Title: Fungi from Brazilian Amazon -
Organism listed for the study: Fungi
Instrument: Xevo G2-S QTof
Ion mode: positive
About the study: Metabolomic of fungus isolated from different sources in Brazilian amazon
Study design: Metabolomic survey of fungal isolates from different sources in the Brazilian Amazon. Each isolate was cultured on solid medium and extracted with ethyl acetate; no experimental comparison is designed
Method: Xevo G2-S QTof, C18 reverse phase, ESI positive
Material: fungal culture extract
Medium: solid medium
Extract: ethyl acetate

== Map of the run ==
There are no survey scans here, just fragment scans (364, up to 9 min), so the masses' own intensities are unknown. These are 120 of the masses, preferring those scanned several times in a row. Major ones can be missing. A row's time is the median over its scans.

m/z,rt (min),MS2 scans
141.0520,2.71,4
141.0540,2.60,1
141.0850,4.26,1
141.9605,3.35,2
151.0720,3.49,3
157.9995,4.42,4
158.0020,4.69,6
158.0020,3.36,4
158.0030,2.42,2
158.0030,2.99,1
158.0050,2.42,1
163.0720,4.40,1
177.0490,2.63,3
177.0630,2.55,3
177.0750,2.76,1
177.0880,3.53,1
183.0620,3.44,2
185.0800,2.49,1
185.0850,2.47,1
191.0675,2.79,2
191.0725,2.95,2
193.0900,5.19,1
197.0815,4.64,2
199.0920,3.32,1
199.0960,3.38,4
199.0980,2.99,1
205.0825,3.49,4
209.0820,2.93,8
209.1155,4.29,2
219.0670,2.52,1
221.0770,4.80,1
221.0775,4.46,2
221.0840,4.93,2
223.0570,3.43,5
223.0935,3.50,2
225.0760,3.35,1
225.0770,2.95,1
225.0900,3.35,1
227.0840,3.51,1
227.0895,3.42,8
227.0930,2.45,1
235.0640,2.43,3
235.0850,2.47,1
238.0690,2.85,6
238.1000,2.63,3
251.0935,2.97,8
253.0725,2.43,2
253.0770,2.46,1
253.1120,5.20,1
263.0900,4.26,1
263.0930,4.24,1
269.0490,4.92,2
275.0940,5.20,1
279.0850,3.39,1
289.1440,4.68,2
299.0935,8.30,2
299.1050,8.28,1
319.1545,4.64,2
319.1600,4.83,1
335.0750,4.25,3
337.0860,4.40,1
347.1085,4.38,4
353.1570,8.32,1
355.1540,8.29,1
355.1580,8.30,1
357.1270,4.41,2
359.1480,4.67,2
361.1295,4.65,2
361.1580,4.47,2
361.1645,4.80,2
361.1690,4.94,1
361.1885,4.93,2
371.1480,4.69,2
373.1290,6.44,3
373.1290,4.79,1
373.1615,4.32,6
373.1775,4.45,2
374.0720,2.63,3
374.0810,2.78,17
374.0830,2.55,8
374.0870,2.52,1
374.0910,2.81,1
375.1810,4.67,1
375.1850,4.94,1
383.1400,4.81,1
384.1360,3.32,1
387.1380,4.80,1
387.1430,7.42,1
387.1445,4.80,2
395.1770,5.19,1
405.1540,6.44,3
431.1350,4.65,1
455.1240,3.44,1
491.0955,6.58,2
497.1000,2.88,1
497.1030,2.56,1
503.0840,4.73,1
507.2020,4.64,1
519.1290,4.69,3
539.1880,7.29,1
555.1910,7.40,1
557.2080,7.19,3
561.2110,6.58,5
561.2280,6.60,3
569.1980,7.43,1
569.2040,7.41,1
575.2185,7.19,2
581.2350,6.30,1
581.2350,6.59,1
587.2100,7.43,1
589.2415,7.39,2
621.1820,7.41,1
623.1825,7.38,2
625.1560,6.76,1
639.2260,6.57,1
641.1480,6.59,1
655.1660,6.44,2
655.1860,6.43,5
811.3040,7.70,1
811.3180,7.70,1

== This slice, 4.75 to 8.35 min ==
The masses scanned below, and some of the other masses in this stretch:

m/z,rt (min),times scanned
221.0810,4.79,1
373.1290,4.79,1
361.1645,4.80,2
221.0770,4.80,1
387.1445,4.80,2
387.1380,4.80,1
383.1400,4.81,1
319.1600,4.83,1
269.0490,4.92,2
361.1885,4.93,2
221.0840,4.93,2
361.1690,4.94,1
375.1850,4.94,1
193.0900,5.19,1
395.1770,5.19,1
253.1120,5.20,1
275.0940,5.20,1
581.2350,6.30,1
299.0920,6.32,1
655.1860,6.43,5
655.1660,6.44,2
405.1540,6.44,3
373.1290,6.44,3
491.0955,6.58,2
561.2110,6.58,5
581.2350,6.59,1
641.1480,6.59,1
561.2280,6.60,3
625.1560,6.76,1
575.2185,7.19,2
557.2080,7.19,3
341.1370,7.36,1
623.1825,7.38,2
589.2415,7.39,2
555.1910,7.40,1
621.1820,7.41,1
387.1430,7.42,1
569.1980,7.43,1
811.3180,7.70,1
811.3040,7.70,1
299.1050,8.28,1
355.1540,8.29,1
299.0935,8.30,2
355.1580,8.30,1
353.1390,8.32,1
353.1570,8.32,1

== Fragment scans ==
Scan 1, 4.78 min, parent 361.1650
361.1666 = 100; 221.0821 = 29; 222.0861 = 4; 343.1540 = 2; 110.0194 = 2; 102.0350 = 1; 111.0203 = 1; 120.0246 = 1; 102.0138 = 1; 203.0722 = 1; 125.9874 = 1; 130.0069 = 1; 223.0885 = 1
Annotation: C20H25O6+; most likely C20H24O6 as [M+H]+. No structure assigned.
Fragment ions: m/z 361.1666 C20H25O6+ precursor | m/z 343.1540 C20H23O5+ (H2O lost) | m/z 221.0821 C12H13O4+ (C8H12O2 lost)

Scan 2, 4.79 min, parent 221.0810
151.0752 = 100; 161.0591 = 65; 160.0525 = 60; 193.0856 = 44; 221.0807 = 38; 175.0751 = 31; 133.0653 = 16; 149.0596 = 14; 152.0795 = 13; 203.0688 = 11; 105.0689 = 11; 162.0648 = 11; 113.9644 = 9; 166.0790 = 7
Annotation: Ion formula C12H13O4+; adduct and structure open.
Fragment ions: m/z 221.0807 C12H13O4+ precursor | m/z 203.0688 C12H11O3+ (H2O lost) | m/z 193.0856 C11H13O3+ (CO lost) | m/z 175.0751 C11H11O2+ (CH2O2 lost) | m/z 161.0591 C10H9O2+ (C2H4O2 lost) | m/z 151.0752 C9H11O2+ (C3H2O2 lost) | m/z 149.0596 C9H9O2+ (C3H4O2 lost) | m/z 133.0653 C9H9O+ (C3H4O3 lost) | m/z 105.0689 C8H9+ (C4H4O4 lost)

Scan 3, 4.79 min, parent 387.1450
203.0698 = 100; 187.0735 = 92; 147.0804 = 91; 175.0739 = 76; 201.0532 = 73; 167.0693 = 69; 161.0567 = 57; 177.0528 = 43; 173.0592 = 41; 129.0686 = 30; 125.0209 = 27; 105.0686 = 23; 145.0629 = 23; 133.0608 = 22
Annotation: C21H23O7+; most likely C21H22O7 as [M+H]+. No structure assigned.
Structure candidates for C21H22O7 [M+H]+, most likely first: 15% COc1cc2c(cc1O)CC1COC(=O)C1C2c1cc(OC)c(O)c(OC)c1 | 14% COc1cc(C2c3cc(O)c(O)cc3CC3COC(=O)C32)cc(OC)c1OC | 13% COc1ccc(C2c3cc(O)c(O)cc3CC3COC(=O)C32)c(OC)c1OC | 9% COc1cc2c(cc1O)C(c1cc(OC)c(O)c(OC)c1)C1C(=O)OCC1C2 | 49% none of these
Fragment ions: m/z 203.0698 C12H11O3+ (C9H12O4 lost) | m/z 201.0532 C12H9O3+ (C9H14O4 lost) | m/z 187.0735 C12H11O2+ | m/z 177.0528 C10H9O3+ | m/z 175.0739 C11H11O2+ | m/z 173.0592 C11H9O2+ | m/z 167.0693 C9H11O3+ | m/z 147.0804 C10H11O+ | m/z 145.0629 C10H9O+ | m/z 129.0686 C10H9+ | m/z 105.0686 C8H9+

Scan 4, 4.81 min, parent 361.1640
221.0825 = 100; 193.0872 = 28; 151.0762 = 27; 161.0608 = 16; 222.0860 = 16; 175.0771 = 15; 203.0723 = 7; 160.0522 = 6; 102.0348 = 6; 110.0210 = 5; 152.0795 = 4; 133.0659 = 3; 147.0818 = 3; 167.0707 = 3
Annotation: C20H25O6+; most likely C20H24O6 as [M+H]+. No structure assigned.
Fragment ions: m/z 221.0825 C12H13O4+ (C8H12O2 lost) | m/z 203.0723 C12H11O3+ (C8H14O3 lost) | m/z 193.0872 C11H13O3+ (C9H12O3 lost) | m/z 175.0771 C11H11O2+ (C9H14O4 lost) | m/z 161.0608 C10H9O2+ | m/z 151.0762 C9H11O2+

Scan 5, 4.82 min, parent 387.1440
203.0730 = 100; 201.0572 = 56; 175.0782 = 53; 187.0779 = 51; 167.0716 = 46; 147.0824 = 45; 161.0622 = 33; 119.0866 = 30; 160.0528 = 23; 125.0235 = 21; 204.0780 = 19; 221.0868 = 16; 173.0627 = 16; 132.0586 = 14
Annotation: Tentative composition C21H23O7+. This scan alone may not settle the call. Much of the strong signal is not assigned to this ion.

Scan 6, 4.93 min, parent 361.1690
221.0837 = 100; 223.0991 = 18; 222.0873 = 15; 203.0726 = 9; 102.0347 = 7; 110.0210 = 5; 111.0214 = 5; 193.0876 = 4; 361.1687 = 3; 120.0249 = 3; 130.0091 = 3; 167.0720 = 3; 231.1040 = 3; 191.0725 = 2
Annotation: C20H25O6+; most likely C20H24O6 as [M+H]+. No structure assigned. Much of the strong signal is not assigned to this ion.

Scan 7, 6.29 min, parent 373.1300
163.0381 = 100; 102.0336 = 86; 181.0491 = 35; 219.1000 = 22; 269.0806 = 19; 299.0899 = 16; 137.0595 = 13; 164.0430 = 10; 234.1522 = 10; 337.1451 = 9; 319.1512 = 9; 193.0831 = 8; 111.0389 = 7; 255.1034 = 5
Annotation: Tentative composition C20H21O7+. This scan alone may not settle the call.
Fragment ions: m/z 299.0899 C17H15O5+ (C3H6O2 lost) | m/z 269.0806 C16H13O4+ (C4H8O3 lost) | m/z 255.1034 C16H15O3+ (C4H6O4 lost) | m/z 219.1000 C13H15O3+ (C7H6O4 lost) | m/z 181.0491 C9H9O4+ (C11H12O3 lost) | m/z 163.0381 C9H7O3+ | m/z 137.0595 C8H9O2+

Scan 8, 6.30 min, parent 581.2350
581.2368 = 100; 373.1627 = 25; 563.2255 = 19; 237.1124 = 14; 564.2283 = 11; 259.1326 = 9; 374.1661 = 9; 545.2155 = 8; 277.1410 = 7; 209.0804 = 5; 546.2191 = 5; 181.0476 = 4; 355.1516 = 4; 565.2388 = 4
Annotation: Tentative composition C30H38NaO10+.
Fragment ions: m/z 581.2368 C30H38NaO10+ precursor | m/z 563.2255 C30H36NaO9+ (H2O lost)

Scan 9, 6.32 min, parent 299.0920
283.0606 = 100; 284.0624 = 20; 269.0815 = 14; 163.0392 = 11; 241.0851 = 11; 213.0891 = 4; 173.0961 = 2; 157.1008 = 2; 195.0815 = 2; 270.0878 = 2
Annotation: C17H15O5+; most likely C17H14O5 as [M+H]+. No structure assigned.
Fragment ions: m/z 283.0606 C16H11O5+ (CH4 lost) | m/z 269.0815 C16H13O4+ (CH2O lost) | m/z 241.0851 C15H13O3+ (C2H2O2 lost) | m/z 213.0891 C14H13O2+ (C3H2O3 lost) | m/z 163.0392 C9H7O3+ (C8H8O2 lost)

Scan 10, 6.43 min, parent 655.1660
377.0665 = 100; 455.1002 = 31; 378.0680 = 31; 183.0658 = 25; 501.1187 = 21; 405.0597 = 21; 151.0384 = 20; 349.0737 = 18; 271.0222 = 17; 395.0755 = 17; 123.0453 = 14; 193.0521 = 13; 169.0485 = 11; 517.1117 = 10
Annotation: Tentative composition C32H31O15+.
Fragment ions: m/z 517.1117 C28H21O10+ (C4H10O5 lost) | m/z 405.0597 C22H13O8+ | m/z 395.0755 C21H15O8+ | m/z 377.0665 C21H13O7+ | m/z 183.0658 C9H11O4+ | m/z 169.0485 C8H9O4+ | m/z 151.0384 C8H7O3+ | m/z 123.0453 C7H7O2+

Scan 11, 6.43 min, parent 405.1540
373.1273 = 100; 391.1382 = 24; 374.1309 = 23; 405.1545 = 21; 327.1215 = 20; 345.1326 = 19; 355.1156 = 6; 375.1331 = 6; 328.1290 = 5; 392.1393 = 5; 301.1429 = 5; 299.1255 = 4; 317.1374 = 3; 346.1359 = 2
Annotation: Tentative composition C21H25O8+.
Fragment ions: m/z 405.1545 C21H25O8+ precursor | m/z 391.1382 C20H23O8+ (CH2 lost) | m/z 373.1273 C20H21O7+ (CH4O lost) | m/z 355.1156 C20H19O6+ | m/z 345.1326 C19H21O6+ (C2H4O2 lost) | m/z 327.1215 C19H19O5+ (C2H6O3 lost) | m/z 301.1429 C18H21O4+ (C3H4O4 lost)

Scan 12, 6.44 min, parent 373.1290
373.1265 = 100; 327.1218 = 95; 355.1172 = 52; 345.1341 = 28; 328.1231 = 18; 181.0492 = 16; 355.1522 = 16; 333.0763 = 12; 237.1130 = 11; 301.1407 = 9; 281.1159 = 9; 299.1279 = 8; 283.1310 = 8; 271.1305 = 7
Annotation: C20H21O7+; most likely C20H20O7 as [M+H]+. No structure assigned.
Fragment ions: m/z 373.1265 C20H21O7+ precursor | m/z 355.1172 C20H19O6+ (H2O lost) | m/z 345.1341 C19H21O6+ (CO lost) | m/z 327.1218 C19H19O5+ (CH2O2 lost) | m/z 301.1407 C18H21O4+ (C2O3 lost) | m/z 299.1279 C18H19O4+ (C2H2O3 lost) | m/z 283.1310 C18H19O3+ (C2H2O4 lost) | m/z 281.1159 C18H17O3+ (C2H4O4 lost) | m/z 271.1305 C17H19O3+ (C3H2O4 lost) | m/z 237.1130 C13H17O4+ (C7H4O3 lost) | m/z 181.0492 C9H9O4+ (C11H12O3 lost)

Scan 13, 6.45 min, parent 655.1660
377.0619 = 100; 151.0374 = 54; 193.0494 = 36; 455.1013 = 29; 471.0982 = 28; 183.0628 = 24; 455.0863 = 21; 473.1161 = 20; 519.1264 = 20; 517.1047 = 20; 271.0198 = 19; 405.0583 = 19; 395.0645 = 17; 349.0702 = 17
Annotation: Tentative composition C32H31O15+.
Fragment ions: m/z 519.1264 C28H23O10+ (C4H8O5 lost) | m/z 455.0863 C19H19O13+ | m/z 405.0583 C22H13O8+ | m/z 395.0645 C17H15O11+ | m/z 377.0619 C21H13O7+ | m/z 349.0702 C20H13O6+ | m/z 193.0494 C10H9O4+ | m/z 151.0374 C8H7O3+

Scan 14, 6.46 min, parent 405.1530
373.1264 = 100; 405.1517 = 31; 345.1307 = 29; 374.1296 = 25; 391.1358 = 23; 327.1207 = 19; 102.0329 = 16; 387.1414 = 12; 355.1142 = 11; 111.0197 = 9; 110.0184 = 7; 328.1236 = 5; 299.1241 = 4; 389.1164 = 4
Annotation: Tentative composition C21H25O8+.
Fragment ions: m/z 405.1517 C21H25O8+ precursor | m/z 391.1358 C20H23O8+ (CH2 lost) | m/z 387.1414 C21H23O7+ (H2O lost) | m/z 373.1264 C20H21O7+ (CH4O lost) | m/z 355.1142 C20H19O6+ | m/z 345.1307 C19H21O6+ (C2H4O2 lost) | m/z 327.1207 C19H19O5+ (C2H6O3 lost)

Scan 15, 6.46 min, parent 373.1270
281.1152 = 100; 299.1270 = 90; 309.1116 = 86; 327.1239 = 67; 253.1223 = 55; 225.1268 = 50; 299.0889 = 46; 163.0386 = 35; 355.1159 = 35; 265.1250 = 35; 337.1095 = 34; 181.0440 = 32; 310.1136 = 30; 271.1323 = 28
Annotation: Tentative composition C20H21O7+.
Fragment ions: m/z 355.1159 C20H19O6+ (H2O lost) | m/z 337.1095 C20H17O5+ (2 H2O lost) | m/z 327.1239 C19H19O5+ (CH2O2 lost) | m/z 309.1116 C19H17O4+ (CH2O2 + H2O lost) | m/z 299.1270 C18H19O4+ (C2H2O3 lost) | m/z 299.0889 C17H15O5+ (C3H6O2 lost) | m/z 281.1152 C18H17O3+ (C2H4O4 lost) | m/z 271.1323 C17H19O3+ (C3H2O4 lost) | m/z 265.1250 C18H17O2+ (C2H4O5 lost) | m/z 253.1223 C17H17O2+ (C3H4O5 lost) | m/z 225.1268 C16H17O+ (C4H4O6 lost) | m/z 163.0386 C9H7O3+

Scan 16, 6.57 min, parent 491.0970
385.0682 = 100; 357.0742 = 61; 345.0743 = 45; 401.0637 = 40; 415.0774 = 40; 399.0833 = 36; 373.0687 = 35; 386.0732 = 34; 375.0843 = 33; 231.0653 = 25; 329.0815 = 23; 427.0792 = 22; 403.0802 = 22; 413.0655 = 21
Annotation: Tentative composition C26H19O10+.
Fragment ions: m/z 427.0792 C25H15O7+ (CH2O2 + H2O lost) | m/z 415.0774 C24H15O7+ (C2H4O3 lost) | m/z 413.0655 C24H13O7+ (C2H6O3 lost) | m/z 403.0802 C23H15O7+ (C3H4O3 lost) | m/z 401.0637 C23H13O7+ (C3H6O3 lost) | m/z 399.0833 C24H15O6+ (C2H4O4 lost) | m/z 385.0682 C23H13O6+ (C3H6O4 lost) | m/z 375.0843 C22H15O6+ (C4H4O4 lost) | m/z 373.0687 C22H13O6+ (C4H6O4 lost) | m/z 357.0742 C22H13O5+ (C4H6O5 lost) | m/z 345.0743 C21H13O5+ (C5H6O5 lost) | m/z 329.0815 C21H13O4+ (C5H6O6 lost) | m/z 231.0653 C13H11O4+

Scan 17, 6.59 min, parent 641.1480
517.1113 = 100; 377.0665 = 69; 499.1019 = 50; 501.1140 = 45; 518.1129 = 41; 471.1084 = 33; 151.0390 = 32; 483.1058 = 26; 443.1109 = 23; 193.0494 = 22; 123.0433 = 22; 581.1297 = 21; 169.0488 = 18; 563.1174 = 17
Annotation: Tentative composition C31H29O15+.
Fragment ions: m/z 581.1297 C29H25O13+ (C2H4O2 lost) | m/z 563.1174 C29H23O12+ (C2H6O3 lost) | m/z 517.1113 C28H21O10+ (C3H8O5 lost) | m/z 501.1140 C28H21O9+ (C3H8O6 lost) | m/z 499.1019 C28H19O9+ | m/z 483.1058 C28H19O8+ | m/z 443.1109 C26H19O7+ (C5H10O8 lost) | m/z 377.0665 C21H13O7+ | m/z 193.0494 C10H9O4+ | m/z 169.0488 C8H9O4+ | m/z 151.0390 C8H7O3+ | m/z 123.0433 C7H7O2+

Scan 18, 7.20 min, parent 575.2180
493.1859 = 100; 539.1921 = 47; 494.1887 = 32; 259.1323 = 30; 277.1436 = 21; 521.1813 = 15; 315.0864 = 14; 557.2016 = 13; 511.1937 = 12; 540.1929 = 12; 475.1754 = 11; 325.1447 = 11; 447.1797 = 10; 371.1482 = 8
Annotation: Tentative composition C29H35O12+.
Fragment ions: m/z 557.2016 C29H33O11+ (H2O lost) | m/z 539.1921 C29H31O10+ (2 H2O lost) | m/z 521.1813 C29H29O9+ (3 H2O lost) | m/z 511.1937 C28H31O9+ (CH2O2 + H2O lost) | m/z 493.1859 C28H29O8+ | m/z 447.1797 C27H27O6+ | m/z 371.1482 C21H23O6+ | m/z 325.1447 C20H21O4+ | m/z 315.0864 C17H15O6+ | m/z 277.1436 C16H21O4+ | m/z 259.1323 C16H19O3+

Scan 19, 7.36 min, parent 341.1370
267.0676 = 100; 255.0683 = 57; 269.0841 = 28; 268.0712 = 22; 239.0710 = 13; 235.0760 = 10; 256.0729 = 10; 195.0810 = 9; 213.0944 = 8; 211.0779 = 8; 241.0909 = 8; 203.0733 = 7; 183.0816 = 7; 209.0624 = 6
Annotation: Ion formula C20H21O5+; adduct and structure open.
Fragment ions: m/z 267.0676 C16H11O4+ (C4H10O lost) | m/z 239.0710 C15H11O3+ (C5H10O2 lost) | m/z 235.0760 C16H11O2+ (C4H10O3 lost) | m/z 211.0779 C14H11O2+ (C6H10O3 lost) | m/z 195.0810 C14H11O+ (C6H10O4 lost) | m/z 183.0816 C13H11O+ (C7H10O4 lost)

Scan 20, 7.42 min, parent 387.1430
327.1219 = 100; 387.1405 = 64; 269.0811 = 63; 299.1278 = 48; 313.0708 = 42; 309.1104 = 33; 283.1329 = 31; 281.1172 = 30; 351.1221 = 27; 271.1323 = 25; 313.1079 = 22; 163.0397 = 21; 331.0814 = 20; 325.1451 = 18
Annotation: Tentative composition C21H23O7+.
Fragment ions: m/z 387.1405 C21H23O7+ precursor | m/z 351.1221 C21H19O5+ (2 H2O lost) | m/z 331.0814 C17H15O7+ (C4H8 lost) | m/z 327.1219 C19H19O5+ (C2H4O2 lost) | m/z 325.1451 C20H21O4+ (CH2O3 lost) | m/z 313.1079 C18H17O5+ (C3H6O2 lost) | m/z 313.0708 C17H13O6+ (C4H10O lost) | m/z 309.1104 C19H17O4+ (C2H6O3 lost) | m/z 299.1278 C18H19O4+ (C3H4O3 lost) | m/z 283.1329 C18H19O3+ (C3H4O4 lost) | m/z 281.1172 C18H17O3+ (C3H6O4 lost) | m/z 271.1323 C17H19O3+ (C4H4O4 lost) | m/z 269.0811 C16H13O4+ (C5H10O3 lost) | m/z 163.0397 C9H7O3+

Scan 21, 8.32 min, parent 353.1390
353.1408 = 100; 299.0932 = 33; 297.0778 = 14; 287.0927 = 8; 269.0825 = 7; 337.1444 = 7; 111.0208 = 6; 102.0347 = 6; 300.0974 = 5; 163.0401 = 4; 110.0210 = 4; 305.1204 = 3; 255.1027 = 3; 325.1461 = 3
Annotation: Tentative composition C21H21O5+.
Structure candidates for C21H20O5 [M+H]+, most likely first: 8% C=C(C)COc1ccc2c(=O)c(Oc3cccc(OC)c3)c(C)oc2c1 | 5% C=C(C)COc1ccc2c(=O)c(-c3ccc(OC)c(OC)c3)coc2c1 | 5% C=C(C)COc1ccc(C=C2Oc3cc(OC)ccc3C2=O)cc1OC | 82% none of these
Fragment ions: m/z 353.1408 C21H21O5+ precursor | m/z 325.1461 C20H21O4+ (CO lost) | m/z 305.1204 C20H17O3+ (CH4O2 lost) | m/z 299.0932 C17H15O5+ (C4H6 lost) | m/z 297.0778 C17H13O5+ (C4H8 lost) | m/z 287.0927 C16H15O5+ (C5H6 lost) | m/z 269.0825 C16H13O4+ (C5H8O lost) | m/z 255.1027 C16H15O3+ (C5H6O2 lost) | m/z 163.0401 C9H7O3+ (C12H14O2 lost)

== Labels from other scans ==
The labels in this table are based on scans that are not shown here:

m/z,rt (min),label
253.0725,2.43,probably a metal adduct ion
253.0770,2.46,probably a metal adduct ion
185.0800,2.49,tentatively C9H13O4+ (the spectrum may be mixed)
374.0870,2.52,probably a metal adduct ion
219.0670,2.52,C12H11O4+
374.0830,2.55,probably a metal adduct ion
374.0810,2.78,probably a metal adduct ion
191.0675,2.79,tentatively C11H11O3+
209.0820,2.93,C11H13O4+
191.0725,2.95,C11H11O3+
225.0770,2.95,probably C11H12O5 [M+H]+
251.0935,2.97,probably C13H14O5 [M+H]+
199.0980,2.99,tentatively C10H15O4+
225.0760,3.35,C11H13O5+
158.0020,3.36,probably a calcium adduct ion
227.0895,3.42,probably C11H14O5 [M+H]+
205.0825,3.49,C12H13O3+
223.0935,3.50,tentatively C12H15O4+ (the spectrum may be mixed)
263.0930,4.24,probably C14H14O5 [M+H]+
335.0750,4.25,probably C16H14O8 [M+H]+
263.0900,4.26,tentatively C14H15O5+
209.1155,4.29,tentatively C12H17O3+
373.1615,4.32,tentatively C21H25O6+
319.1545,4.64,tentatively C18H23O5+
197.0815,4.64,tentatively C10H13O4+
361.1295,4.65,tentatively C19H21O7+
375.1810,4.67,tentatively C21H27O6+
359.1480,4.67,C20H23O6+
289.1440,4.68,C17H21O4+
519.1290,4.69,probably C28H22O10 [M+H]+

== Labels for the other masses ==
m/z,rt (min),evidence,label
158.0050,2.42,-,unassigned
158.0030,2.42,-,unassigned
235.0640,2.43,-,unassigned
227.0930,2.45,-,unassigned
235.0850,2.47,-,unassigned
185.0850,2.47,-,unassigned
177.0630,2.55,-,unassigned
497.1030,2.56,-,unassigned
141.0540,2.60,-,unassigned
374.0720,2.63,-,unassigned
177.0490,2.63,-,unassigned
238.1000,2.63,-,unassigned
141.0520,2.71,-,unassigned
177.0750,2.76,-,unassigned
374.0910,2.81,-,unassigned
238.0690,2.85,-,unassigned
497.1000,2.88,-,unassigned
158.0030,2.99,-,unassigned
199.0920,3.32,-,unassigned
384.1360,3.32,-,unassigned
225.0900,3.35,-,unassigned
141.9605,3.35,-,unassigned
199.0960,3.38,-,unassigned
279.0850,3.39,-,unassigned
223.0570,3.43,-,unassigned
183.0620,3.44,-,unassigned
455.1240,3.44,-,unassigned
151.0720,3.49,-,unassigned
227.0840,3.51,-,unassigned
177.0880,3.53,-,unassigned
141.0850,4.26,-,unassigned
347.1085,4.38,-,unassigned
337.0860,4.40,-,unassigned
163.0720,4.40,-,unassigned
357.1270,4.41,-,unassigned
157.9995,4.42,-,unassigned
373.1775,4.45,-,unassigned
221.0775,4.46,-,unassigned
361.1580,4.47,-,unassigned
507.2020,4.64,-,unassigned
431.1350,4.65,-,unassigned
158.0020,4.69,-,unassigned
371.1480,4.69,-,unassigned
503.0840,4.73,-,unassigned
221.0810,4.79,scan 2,C12H13O4+
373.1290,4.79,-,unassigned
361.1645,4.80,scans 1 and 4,probably C20H24O6 [M+H]+
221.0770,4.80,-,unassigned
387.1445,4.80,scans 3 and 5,probably C21H22O7 [M+H]+
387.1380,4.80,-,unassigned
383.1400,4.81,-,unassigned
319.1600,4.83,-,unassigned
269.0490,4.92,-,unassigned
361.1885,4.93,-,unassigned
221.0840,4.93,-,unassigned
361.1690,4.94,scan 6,probably C20H24O6 [M+H]+ (the spectrum may be mixed)
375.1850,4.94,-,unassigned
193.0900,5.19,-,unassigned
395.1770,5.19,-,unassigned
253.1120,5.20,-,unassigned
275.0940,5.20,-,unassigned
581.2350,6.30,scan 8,tentatively C30H38NaO10+
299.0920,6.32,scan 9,probably C17H14O5 [M+H]+
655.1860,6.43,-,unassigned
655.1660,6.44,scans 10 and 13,tentatively C32H31O15+
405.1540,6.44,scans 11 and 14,tentatively C21H25O8+
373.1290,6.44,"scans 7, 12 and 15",probably C20H20O7 [M+H]+
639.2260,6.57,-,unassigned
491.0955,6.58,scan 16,tentatively C26H19O10+
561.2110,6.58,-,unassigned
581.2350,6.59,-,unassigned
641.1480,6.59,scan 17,tentatively C31H29O15+
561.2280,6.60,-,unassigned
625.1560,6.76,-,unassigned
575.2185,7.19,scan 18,tentatively C29H35O12+
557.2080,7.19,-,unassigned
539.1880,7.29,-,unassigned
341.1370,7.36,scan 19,C20H21O5+
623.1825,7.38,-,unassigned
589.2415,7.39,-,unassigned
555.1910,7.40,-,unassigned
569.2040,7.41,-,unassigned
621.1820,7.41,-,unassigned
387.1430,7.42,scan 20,tentatively C21H23O7+
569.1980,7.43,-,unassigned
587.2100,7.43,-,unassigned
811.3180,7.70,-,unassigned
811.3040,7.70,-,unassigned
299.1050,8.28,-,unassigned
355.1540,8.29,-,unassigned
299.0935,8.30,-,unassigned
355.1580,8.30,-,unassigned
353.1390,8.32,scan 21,tentatively C21H21O5+
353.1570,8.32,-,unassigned